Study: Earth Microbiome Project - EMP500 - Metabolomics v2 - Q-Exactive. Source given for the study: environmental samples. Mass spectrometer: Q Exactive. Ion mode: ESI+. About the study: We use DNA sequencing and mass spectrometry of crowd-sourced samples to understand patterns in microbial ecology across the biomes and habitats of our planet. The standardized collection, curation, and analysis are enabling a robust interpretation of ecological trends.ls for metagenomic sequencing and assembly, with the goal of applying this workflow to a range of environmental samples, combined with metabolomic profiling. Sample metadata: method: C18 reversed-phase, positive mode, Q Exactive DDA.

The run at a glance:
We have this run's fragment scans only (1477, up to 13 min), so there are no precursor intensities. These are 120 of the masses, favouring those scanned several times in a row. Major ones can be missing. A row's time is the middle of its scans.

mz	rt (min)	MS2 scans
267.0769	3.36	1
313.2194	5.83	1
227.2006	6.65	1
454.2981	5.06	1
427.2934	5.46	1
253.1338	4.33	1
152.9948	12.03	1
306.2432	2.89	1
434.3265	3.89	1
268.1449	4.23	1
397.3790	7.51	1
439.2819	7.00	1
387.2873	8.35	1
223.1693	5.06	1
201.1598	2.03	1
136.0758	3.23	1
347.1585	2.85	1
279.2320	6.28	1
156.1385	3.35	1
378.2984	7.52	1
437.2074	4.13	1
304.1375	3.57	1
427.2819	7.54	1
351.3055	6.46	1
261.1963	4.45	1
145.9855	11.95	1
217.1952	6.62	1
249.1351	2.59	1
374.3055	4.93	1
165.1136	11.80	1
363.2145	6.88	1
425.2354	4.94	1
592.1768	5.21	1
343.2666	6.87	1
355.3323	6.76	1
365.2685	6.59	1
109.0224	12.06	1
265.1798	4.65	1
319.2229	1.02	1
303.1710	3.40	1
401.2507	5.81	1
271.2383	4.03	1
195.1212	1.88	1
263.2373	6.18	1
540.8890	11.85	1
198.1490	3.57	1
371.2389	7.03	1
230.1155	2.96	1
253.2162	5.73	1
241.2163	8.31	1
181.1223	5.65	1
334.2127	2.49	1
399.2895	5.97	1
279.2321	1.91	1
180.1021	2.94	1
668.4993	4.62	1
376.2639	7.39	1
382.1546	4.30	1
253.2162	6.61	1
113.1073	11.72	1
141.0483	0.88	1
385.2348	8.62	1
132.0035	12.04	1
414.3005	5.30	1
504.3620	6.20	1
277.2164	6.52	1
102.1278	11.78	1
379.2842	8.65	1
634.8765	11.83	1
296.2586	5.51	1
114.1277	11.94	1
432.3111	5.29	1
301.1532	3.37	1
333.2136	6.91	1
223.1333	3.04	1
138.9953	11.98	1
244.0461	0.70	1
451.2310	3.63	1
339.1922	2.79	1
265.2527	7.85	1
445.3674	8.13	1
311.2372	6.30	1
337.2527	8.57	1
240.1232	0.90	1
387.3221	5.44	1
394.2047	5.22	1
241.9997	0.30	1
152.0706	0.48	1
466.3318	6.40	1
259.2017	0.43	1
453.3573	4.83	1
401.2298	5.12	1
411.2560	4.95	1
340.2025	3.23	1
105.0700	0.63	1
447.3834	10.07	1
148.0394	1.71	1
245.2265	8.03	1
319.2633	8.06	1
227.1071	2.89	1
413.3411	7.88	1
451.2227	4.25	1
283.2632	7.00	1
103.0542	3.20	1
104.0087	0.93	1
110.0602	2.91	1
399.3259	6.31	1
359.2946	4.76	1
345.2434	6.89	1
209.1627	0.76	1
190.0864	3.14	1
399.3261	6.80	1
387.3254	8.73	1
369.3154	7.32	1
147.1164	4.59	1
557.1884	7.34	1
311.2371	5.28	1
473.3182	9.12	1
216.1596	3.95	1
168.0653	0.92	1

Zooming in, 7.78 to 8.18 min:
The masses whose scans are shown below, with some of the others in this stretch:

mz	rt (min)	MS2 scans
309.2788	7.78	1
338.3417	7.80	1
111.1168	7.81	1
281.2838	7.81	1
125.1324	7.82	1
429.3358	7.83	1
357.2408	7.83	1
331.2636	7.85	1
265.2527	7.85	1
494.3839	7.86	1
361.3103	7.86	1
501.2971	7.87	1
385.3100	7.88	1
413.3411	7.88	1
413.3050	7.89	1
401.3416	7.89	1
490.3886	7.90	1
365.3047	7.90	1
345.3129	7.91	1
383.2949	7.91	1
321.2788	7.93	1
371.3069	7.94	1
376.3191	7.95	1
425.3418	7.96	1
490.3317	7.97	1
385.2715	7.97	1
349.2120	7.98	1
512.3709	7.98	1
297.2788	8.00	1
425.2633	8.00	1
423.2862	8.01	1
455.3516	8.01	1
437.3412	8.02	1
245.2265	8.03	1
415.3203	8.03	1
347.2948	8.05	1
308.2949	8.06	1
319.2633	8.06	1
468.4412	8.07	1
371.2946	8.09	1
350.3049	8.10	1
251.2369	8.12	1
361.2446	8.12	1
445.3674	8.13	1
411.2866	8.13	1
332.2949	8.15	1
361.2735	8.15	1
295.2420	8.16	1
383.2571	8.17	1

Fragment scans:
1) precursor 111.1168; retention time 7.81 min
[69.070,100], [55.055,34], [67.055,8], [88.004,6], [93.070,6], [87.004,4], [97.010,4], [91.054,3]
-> Ion formula C8H15+; adduct and structure open. Confidence 1.00.
Peaks:
m/z 69.070 C5H9+
m/z 67.055 C5H7+
m/z 55.055 C4H7+

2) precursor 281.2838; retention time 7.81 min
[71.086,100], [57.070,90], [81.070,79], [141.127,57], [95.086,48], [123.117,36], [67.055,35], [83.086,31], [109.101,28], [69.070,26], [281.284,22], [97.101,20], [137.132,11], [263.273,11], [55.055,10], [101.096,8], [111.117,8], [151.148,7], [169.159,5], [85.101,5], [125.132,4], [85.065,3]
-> Ion formula C19H37O+; adduct and structure open. Confidence 1.00.
Peaks:
m/z 281.284 C19H37O+ precursor
m/z 263.273 C19H35+
m/z 169.159 C11H21O+
m/z 151.148 C11H19+
m/z 141.127 C9H17O+
m/z 137.132 C10H17+
m/z 123.117 C9H15+
m/z 111.117 C8H15+
m/z 109.101 C8H13+
m/z 101.096 C6H13O+
m/z 97.101 C7H13+
m/z 95.086 C7H11+
m/z 85.101 C6H13+
m/z 83.086 C6H11+
m/z 81.070 C6H9+
m/z 71.086 C5H11+
m/z 69.070 C5H9+
m/z 67.055 C5H7+
m/z 57.070 C4H9+
m/z 55.055 C4H7+

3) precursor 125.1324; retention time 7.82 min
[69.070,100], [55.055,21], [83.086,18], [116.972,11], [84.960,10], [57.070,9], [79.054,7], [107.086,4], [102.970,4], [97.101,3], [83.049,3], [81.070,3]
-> Ion formula C9H17+; adduct and structure open. Confidence 0.99.
Peaks:
m/z 83.086 C6H11+
m/z 69.070 C5H9+
m/z 57.070 C4H9+
m/z 55.055 C4H7+

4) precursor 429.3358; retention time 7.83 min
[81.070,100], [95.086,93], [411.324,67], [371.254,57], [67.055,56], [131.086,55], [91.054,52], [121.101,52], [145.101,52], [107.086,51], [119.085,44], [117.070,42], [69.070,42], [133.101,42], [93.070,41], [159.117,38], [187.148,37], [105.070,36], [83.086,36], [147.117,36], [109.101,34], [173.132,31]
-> Ion formula C28H45O3+; adduct and structure open. Confidence 1.00.
Peaks:
m/z 187.148 C14H19+
m/z 173.132 C13H17+
m/z 159.117 C12H15+
m/z 145.101 C11H13+
m/z 131.086 C10H11+
m/z 119.085 C9H11+
m/z 117.070 C9H9+
m/z 109.101 C8H13+
m/z 107.086 C8H11+
m/z 105.070 C8H9+
m/z 95.086 C7H11+
m/z 93.070 C7H9+
m/z 91.054 C7H7+
m/z 83.086 C6H11+
m/z 81.070 C6H9+
m/z 69.070 C5H9+
m/z 67.055 C5H7+

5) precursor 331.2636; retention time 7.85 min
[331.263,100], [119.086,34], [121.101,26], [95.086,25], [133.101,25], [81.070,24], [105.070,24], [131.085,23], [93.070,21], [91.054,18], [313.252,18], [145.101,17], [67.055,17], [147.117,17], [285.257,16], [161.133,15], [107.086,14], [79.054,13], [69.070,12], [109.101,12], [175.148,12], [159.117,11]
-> Ion C22H35O2+, likely [M+H]+ of C22H34O2; structure open. Confidence 0.71.
Peaks:
m/z 331.263 C22H35O2+ precursor
m/z 285.257 C21H33+
m/z 175.148 C13H19+
m/z 161.133 C12H17+
m/z 159.117 C12H15+
m/z 145.101 C11H13+
m/z 131.085 C10H11+
m/z 119.086 C9H11+
m/z 109.101 C8H13+
m/z 107.086 C8H11+
m/z 105.070 C8H9+
m/z 95.086 C7H11+
m/z 93.070 C7H9+
m/z 91.054 C7H7+
m/z 81.070 C6H9+
m/z 79.054 C6H7+
m/z 69.070 C5H9+
m/z 67.055 C5H7+

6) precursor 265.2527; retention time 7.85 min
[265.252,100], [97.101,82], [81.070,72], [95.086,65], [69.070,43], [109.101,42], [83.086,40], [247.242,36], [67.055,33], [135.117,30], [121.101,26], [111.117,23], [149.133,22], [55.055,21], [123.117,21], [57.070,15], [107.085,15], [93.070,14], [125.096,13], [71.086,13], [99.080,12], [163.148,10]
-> [M+H-H2O]+ of FA 18:1, C18H34O2; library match, given at the level the spectrum supports. Class: fatty acid.
Peaks:
m/z 265.252 C18H33O+ precursor
m/z 247.242 C18H31+
m/z 163.148 C12H19+
m/z 149.133 C11H17+
m/z 125.096 C8H13O+
m/z 123.117 C9H15+
m/z 111.117 C8H15+
m/z 109.101 C8H13+
m/z 107.085 C8H11+
m/z 99.080 C6H11O+
m/z 97.101 C7H13+
m/z 95.086 C7H11+
m/z 93.070 C7H9+
m/z 83.086 C6H11+
m/z 81.070 C6H9+
m/z 71.086 C5H11+
m/z 69.070 C5H9+
m/z 67.055 C5H7+
m/z 57.070 C4H9+
m/z 55.055 C4H7+

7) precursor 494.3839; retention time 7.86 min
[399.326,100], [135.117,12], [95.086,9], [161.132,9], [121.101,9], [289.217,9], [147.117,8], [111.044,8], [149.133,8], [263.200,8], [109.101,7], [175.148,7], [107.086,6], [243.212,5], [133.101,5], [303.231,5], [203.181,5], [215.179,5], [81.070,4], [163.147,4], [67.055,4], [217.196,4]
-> Ion C29H52NO5+, likely [M+NH4]+ of C29H48O5; structure open. Confidence 0.97. Class: Steroids and steroid derivatives.
Peaks:
m/z 399.326 C27H43O2+
m/z 303.231 C20H31O2+
m/z 289.217 C19H29O2+
m/z 263.200 C17H27O2+
m/z 215.179 C16H23+
m/z 175.148 C13H19+
m/z 163.147 C12H19+
m/z 161.132 C12H17+
m/z 149.133 C11H17+
m/z 111.044 C6H7O2+
m/z 109.101 C8H13+
m/z 107.086 C8H11+
m/z 95.086 C7H11+
m/z 81.070 C6H9+

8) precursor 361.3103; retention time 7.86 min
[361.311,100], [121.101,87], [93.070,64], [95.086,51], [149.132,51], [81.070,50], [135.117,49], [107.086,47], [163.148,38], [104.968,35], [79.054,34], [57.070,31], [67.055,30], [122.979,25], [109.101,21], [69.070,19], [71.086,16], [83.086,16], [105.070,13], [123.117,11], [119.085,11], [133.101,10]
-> Ion formula C24H41O2+; adduct and structure open. Confidence 1.00. Class: Fatty Acyls.
Peaks:
m/z 361.311 C24H41O2+ precursor
m/z 163.148 C12H19+
m/z 149.132 C11H17+
m/z 123.117 C9H15+
m/z 119.085 C9H11+
m/z 109.101 C8H13+
m/z 107.086 C8H11+
m/z 105.070 C8H9+
m/z 95.086 C7H11+
m/z 93.070 C7H9+
m/z 83.086 C6H11+
m/z 81.070 C6H9+
m/z 79.054 C6H7+
m/z 71.086 C5H11+
m/z 69.070 C5H9+
m/z 67.055 C5H7+
m/z 57.070 C4H9+

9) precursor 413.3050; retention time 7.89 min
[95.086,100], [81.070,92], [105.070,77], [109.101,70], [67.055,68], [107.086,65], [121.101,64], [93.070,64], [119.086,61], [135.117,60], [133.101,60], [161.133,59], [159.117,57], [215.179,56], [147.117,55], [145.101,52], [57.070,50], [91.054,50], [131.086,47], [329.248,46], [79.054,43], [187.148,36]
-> Ion formula C27H41O3+; adduct and structure open. Confidence 1.00. Class: Steroids and steroid derivatives.
Peaks:
m/z 329.248 C22H33O2+
m/z 215.179 C16H23+
m/z 187.148 C14H19+
m/z 161.133 C12H17+
m/z 159.117 C12H15+
m/z 145.101 C11H13+
m/z 131.086 C10H11+
m/z 119.086 C9H11+
m/z 109.101 C8H13+
m/z 107.086 C8H11+
m/z 105.070 C8H9+
m/z 95.086 C7H11+
m/z 93.070 C7H9+
m/z 91.054 C7H7+
m/z 81.070 C6H9+
m/z 79.054 C6H7+
m/z 67.055 C5H7+
m/z 57.070 C4H9+

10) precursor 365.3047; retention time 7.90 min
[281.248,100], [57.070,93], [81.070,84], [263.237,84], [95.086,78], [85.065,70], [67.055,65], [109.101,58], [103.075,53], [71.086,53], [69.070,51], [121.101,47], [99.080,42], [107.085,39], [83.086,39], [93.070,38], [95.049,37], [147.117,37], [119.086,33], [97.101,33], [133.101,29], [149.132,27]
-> Ion formula C23H41O3+; adduct and structure open. Confidence 1.00.
Peaks:
m/z 281.248 C18H33O2+
m/z 263.237 C18H31O+
m/z 149.132 C11H17+
m/z 119.086 C9H11+
m/z 109.101 C8H13+
m/z 107.085 C8H11+
m/z 103.075 C5H11O2+
m/z 99.080 C6H11O+
m/z 97.101 C7H13+
m/z 95.086 C7H11+
m/z 95.049 C6H7O+
m/z 93.070 C7H9+
m/z 85.065 C5H9O+
m/z 83.086 C6H11+
m/z 81.070 C6H9+
m/z 71.086 C5H11+
m/z 69.070 C5H9+
m/z 67.055 C5H7+
m/z 57.070 C4H9+

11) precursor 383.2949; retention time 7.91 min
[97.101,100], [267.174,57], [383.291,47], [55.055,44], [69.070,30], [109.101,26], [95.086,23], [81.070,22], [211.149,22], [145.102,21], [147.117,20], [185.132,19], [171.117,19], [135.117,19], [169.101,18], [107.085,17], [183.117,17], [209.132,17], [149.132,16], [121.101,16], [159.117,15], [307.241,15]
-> Ion formula C26H39O2+; adduct and structure open. Confidence 1.00.
Peaks:
m/z 383.291 C26H39O2+ precursor
m/z 307.241 C23H31+
m/z 267.174 C19H23O+
m/z 211.149 C16H19+
m/z 209.132 C16H17+
m/z 185.132 C14H17+
m/z 183.117 C14H15+
m/z 171.117 C13H15+
m/z 169.101 C13H13+
m/z 159.117 C12H15+
m/z 149.132 C11H17+
m/z 145.102 C11H13+
m/z 109.101 C8H13+
m/z 107.085 C8H11+
m/z 97.101 C7H13+
m/z 95.086 C7H11+
m/z 81.070 C6H9+
m/z 69.070 C5H9+
m/z 55.055 C4H7+

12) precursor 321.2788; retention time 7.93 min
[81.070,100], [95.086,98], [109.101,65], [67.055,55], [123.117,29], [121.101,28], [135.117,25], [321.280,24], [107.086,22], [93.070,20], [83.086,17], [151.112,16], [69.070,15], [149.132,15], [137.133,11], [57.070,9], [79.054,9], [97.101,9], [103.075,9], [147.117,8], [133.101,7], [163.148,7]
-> Ion formula C21H37O2+; adduct and structure open. Confidence 1.00.
Peaks:
m/z 321.280 C21H37O2+ precursor
m/z 163.148 C12H19+
m/z 151.112 C10H15O+
m/z 149.132 C11H17+
m/z 137.133 C10H17+
m/z 123.117 C9H15+
m/z 109.101 C8H13+
m/z 107.086 C8H11+
m/z 103.075 C5H11O2+
m/z 97.101 C7H13+
m/z 95.086 C7H11+
m/z 93.070 C7H9+
m/z 83.086 C6H11+
m/z 81.070 C6H9+
m/z 79.054 C6H7+
m/z 69.070 C5H9+
m/z 67.055 C5H7+
m/z 57.070 C4H9+

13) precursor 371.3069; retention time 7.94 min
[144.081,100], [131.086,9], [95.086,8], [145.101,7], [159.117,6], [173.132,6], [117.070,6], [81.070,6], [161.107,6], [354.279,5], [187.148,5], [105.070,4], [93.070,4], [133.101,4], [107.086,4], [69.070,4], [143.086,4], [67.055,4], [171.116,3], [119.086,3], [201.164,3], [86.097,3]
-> Likely tryptamine-C14:0, CCCCCCCCCCCCCC(=O)NCCc1c[nH]c2ccccc12 or a close isomer (C24H38N2O, [M+H]+). Confidence 0.79. Class: Indoles and derivatives.
Peaks:
m/z 354.279 C24H36NO+
m/z 187.148 C14H19+
m/z 173.132 C13H17+
m/z 161.107 C10H13N2+
m/z 159.117 C12H15+
m/z 145.101 C11H13+
m/z 144.081 C10H10N+
m/z 143.086 C11H11+
m/z 131.086 C10H11+
m/z 117.070 C9H9+
m/z 107.086 C8H11+
m/z 105.070 C8H9+
m/z 95.086 C7H11+
m/z 93.070 C7H9+
m/z 81.070 C6H9+
m/z 69.070 C5H9+

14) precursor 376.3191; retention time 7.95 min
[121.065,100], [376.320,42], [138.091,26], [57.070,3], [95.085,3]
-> Ion formula C22H43NNaO2+; adduct and structure open. This ion alone may not settle the call. Confidence 0.95.
Peaks:
m/z 376.320 C22H43NNaO2+ precursor
m/z 138.091 C8H12NO+
m/z 121.065 C8H9O+

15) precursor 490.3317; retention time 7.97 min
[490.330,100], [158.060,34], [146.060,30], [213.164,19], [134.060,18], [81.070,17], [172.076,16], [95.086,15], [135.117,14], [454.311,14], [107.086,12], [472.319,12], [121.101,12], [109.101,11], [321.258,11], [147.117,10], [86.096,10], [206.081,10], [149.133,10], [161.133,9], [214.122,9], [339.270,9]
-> Ion formula probably C32H44NO3+. Confidence 0.70.
Peaks:
m/z 490.330 C32H44NO3+ precursor
m/z 454.311 C32H40NO+
m/z 339.270 C24H35O+
m/z 321.258 C24H33+
m/z 214.122 C14H16NO+
m/z 213.164 C16H21+
m/z 206.081 C11H12NO3+
m/z 172.076 C11H10NO+
m/z 161.133 C12H17+
m/z 158.060 C10H8NO+
m/z 149.133 C11H17+
m/z 146.060 C9H8NO+
m/z 134.060 C8H8NO+
m/z 109.101 C8H13+
m/z 107.086 C8H11+
m/z 95.086 C7H11+
m/z 86.096 C5H12N+
m/z 81.070 C6H9+

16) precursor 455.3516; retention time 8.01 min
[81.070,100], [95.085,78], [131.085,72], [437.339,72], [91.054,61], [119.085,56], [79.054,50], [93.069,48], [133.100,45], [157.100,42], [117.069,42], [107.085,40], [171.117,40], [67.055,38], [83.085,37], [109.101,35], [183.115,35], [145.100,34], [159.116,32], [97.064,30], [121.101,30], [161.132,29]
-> Ion formula C30H47O3+; adduct and structure open. Confidence 0.95.
Candidates for C30H48O4 [M+H-H2O]+, with the chance of each:
CCC=CCC=CCC=CCC=CCC=CCCCCCC(=O)OC(CCCCC)CC(=O)O (0.07)
other (0.93)
Peaks:
m/z 171.117 C13H15+
m/z 161.132 C12H17+
m/z 159.116 C12H15+
m/z 157.100 C12H13+
m/z 145.100 C11H13+
m/z 131.085 C10H11+
m/z 119.085 C9H11+
m/z 117.069 C9H9+
m/z 109.101 C8H13+
m/z 107.085 C8H11+
m/z 97.064 C6H9O+
m/z 95.085 C7H11+
m/z 93.069 C7H9+
m/z 91.054 C7H7+
m/z 83.085 C6H11+
m/z 81.070 C6H9+
m/z 79.054 C6H7+
m/z 67.055 C5H7+

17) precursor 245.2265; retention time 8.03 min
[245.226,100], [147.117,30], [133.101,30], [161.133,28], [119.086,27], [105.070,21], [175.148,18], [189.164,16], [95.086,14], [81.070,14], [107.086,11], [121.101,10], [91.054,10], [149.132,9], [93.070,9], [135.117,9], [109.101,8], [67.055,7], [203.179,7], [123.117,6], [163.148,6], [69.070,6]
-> Ion formula C18H29+; adduct and structure open. Confidence 1.00.
Peaks:
m/z 245.226 C18H29+ precursor
m/z 203.179 C15H23+
m/z 189.164 C14H21+
m/z 175.148 C13H19+
m/z 163.148 C12H19+
m/z 161.133 C12H17+
m/z 149.132 C11H17+
m/z 123.117 C9H15+
m/z 119.086 C9H11+
m/z 109.101 C8H13+
m/z 107.086 C8H11+
m/z 105.070 C8H9+
m/z 95.086 C7H11+
m/z 93.070 C7H9+
m/z 91.054 C7H7+
m/z 81.070 C6H9+
m/z 69.070 C5H9+
m/z 67.055 C5H7+

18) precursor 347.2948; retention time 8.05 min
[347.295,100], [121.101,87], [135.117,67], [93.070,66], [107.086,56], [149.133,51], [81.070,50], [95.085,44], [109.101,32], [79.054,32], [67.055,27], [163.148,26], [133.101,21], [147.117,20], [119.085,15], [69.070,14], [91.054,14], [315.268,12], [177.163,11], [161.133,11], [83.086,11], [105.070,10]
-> Ion formula C23H39O2+; adduct and structure open. Confidence 0.99.
Peaks:
m/z 347.295 C23H39O2+ precursor
m/z 315.268 C22H35O+
m/z 177.163 C13H21+
m/z 163.148 C12H19+
m/z 161.133 C12H17+
m/z 149.133 C11H17+
m/z 119.085 C9H11+
m/z 109.101 C8H13+
m/z 107.086 C8H11+
m/z 105.070 C8H9+
m/z 95.085 C7H11+
m/z 93.070 C7H9+
m/z 91.054 C7H7+
m/z 83.086 C6H11+
m/z 81.070 C6H9+
m/z 79.054 C6H7+
m/z 69.070 C5H9+
m/z 67.055 C5H7+

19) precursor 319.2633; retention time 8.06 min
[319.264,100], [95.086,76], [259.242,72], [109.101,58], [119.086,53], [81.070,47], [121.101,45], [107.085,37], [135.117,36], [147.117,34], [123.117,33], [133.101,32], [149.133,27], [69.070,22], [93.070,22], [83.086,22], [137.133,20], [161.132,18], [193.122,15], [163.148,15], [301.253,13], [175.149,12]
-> Ion C21H35O2+, likely [M+H]+ of C21H34O2; structure open. Confidence 0.90.
Candidates for C21H34O2 [M+H]+, with the chance of each:
COC(=O)C1(C)CCCC2(C)C3CCC(C(C)C)=CC3CCC12 (0.15)
other (0.85)
Peaks:
m/z 319.264 C21H35O2+ precursor
m/z 301.253 C21H33O+
m/z 259.242 C19H31+
m/z 193.122 C12H17O2+
m/z 175.149 C13H19+
m/z 163.148 C12H19+
m/z 161.132 C12H17+
m/z 149.133 C11H17+
m/z 137.133 C10H17+
m/z 123.117 C9H15+
m/z 119.086 C9H11+
m/z 109.101 C8H13+
m/z 107.085 C8H11+
m/z 95.086 C7H11+
m/z 93.070 C7H9+
m/z 83.086 C6H11+
m/z 81.070 C6H9+
m/z 69.070 C5H9+

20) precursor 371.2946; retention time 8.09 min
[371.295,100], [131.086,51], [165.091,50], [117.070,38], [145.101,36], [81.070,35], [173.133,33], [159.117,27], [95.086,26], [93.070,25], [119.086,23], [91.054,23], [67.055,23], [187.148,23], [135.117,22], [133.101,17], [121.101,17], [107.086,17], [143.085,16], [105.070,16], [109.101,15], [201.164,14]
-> Ion formula C25H39O2+; adduct and structure open. Confidence 0.99.
Peaks:
m/z 371.295 C25H39O2+ precursor
m/z 201.164 C15H21+
m/z 187.148 C14H19+
m/z 173.133 C13H17+
m/z 165.091 C10H13O2+
m/z 159.117 C12H15+
m/z 145.101 C11H13+
m/z 143.085 C11H11+
m/z 131.086 C10H11+
m/z 119.086 C9H11+
m/z 117.070 C9H9+
m/z 109.101 C8H13+
m/z 107.086 C8H11+
m/z 105.070 C8H9+
m/z 95.086 C7H11+
m/z 93.070 C7H9+
m/z 91.054 C7H7+
m/z 81.070 C6H9+
m/z 67.055 C5H7+

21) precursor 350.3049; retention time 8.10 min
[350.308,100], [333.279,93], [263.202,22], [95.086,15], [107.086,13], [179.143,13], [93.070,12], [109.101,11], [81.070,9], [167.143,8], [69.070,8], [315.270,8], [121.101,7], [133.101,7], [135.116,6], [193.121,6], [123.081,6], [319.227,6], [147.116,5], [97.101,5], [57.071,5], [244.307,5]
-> Losses from the precursor: NH3 to 333.279. Candidate ion formulas, none certain: C22H40NO2+ 0.81. If right, neutral C22H39NO2, [M+H]+. If C22H40NO2+: peaks explained: 333.279 C22H37O2+, 263.202 C17H27O2+, 179.143 C12H19O+, 167.143 C11H19O+, 123.081 C8H11O+, 109.101 C8H13+, 107.086 C8H11+, 97.101 C7H13+, 95.086 C7H11+, 93.070 C7H9+, 81.070 C6H9+, 69.070 C5H9+, 57.071 C4H9+.

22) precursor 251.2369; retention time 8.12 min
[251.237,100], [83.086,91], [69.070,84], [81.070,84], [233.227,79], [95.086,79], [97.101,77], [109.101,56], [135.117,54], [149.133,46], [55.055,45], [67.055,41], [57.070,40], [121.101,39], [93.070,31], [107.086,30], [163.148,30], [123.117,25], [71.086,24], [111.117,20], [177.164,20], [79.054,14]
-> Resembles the [M+H-H2O]+ spectrum of FA 18:1 (m/z 265.2526); the precursor differs by -CH2. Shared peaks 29, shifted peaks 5. That gives C17H31O+.
Peaks:
m/z 251.237 C17H31O+ precursor
m/z 233.227 C17H29+
m/z 177.164 C13H21+
m/z 163.148 C12H19+
m/z 149.133 C11H17+
m/z 123.117 C9H15+
m/z 111.117 C8H15+
m/z 109.101 C8H13+
m/z 107.086 C8H11+
m/z 97.101 C7H13+
m/z 95.086 C7H11+
m/z 93.070 C7H9+
m/z 83.086 C6H11+
m/z 81.070 C6H9+
m/z 79.054 C6H7+
m/z 71.086 C5H11+
m/z 69.070 C5H9+
m/z 67.055 C5H7+
m/z 57.070 C4H9+
m/z 55.055 C4H7+

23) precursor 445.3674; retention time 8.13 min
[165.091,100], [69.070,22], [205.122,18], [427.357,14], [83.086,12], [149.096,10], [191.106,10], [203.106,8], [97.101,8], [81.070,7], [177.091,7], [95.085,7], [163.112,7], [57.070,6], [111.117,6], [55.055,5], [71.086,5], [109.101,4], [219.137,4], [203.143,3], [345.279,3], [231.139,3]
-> Ion formula C29H49O3+; adduct and structure open. Confidence 1.00. Class: Prenol lipids.
Peaks:
m/z 427.357 C29H47O2+
m/z 205.122 C13H17O2+
m/z 203.106 C13H15O2+
m/z 191.106 C12H15O2+
m/z 177.091 C11H13O2+
m/z 165.091 C10H13O2+
m/z 163.112 C11H15O+
m/z 149.096 C10H13O+
m/z 111.117 C8H15+
m/z 109.101 C8H13+
m/z 97.101 C7H13+
m/z 95.085 C7H11+
m/z 83.086 C6H11+
m/z 81.070 C6H9+
m/z 71.086 C5H11+
m/z 69.070 C5H9+
m/z 57.070 C4H9+
m/z 55.055 C4H7+

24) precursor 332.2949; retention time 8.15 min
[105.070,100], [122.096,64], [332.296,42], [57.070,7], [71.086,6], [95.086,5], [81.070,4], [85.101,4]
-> Ion C22H38NO+, likely [M+H]+ of C22H37NO; structure open. Confidence 0.99. Class: Fatty Acyls.
Peaks:
m/z 332.296 C22H38NO+ precursor
m/z 122.096 C8H12N+
m/z 105.070 C8H9+
m/z 95.086 C7H11+
m/z 71.086 C5H11+
m/z 57.070 C4H9+

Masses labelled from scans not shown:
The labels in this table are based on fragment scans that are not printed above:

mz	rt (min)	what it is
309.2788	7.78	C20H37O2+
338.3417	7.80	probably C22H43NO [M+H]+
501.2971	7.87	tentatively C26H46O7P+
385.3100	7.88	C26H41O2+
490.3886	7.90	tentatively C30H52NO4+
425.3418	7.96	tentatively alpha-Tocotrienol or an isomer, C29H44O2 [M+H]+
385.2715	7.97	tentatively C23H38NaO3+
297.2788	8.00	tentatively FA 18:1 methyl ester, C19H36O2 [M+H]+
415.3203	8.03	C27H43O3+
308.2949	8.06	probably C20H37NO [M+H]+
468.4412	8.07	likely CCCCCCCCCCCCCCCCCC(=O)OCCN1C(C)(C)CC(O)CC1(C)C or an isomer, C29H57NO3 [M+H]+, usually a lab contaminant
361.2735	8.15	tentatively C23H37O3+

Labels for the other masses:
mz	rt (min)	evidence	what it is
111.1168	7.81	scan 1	C8H15+
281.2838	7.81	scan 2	C19H37O+
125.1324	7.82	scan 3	C9H17+
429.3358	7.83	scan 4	C28H45O3+
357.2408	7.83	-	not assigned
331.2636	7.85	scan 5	probably C22H34O2 [M+H]+
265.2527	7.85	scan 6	putatively FA 18:1, C18H34O2 [M+H-H2O]+
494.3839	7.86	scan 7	probably C29H48O5 [M+NH4]+
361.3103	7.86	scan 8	C24H41O2+
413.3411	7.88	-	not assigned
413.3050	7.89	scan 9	C27H41O3+
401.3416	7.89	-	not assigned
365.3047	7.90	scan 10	C23H41O3+
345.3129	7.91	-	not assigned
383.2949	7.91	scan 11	C26H39O2+
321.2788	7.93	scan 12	C21H37O2+
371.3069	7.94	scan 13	likely tryptamine-C14:0 or an isomer, C24H38N2O [M+H]+
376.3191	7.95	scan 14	probably C22H43NNaO2+
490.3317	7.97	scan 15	tentatively C32H44NO3+
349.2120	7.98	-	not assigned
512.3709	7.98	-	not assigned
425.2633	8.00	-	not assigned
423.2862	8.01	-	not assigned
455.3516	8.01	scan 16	C30H47O3+
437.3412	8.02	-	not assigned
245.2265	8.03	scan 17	C18H29+
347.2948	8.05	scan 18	C23H39O2+
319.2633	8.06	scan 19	probably C21H34O2 [M+H]+
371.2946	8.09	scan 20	C25H39O2+
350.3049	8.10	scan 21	not assigned
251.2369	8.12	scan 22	C17H31O+
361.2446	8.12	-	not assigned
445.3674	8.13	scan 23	C29H49O3+
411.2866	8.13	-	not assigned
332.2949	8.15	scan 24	probably C22H37NO [M+H]+
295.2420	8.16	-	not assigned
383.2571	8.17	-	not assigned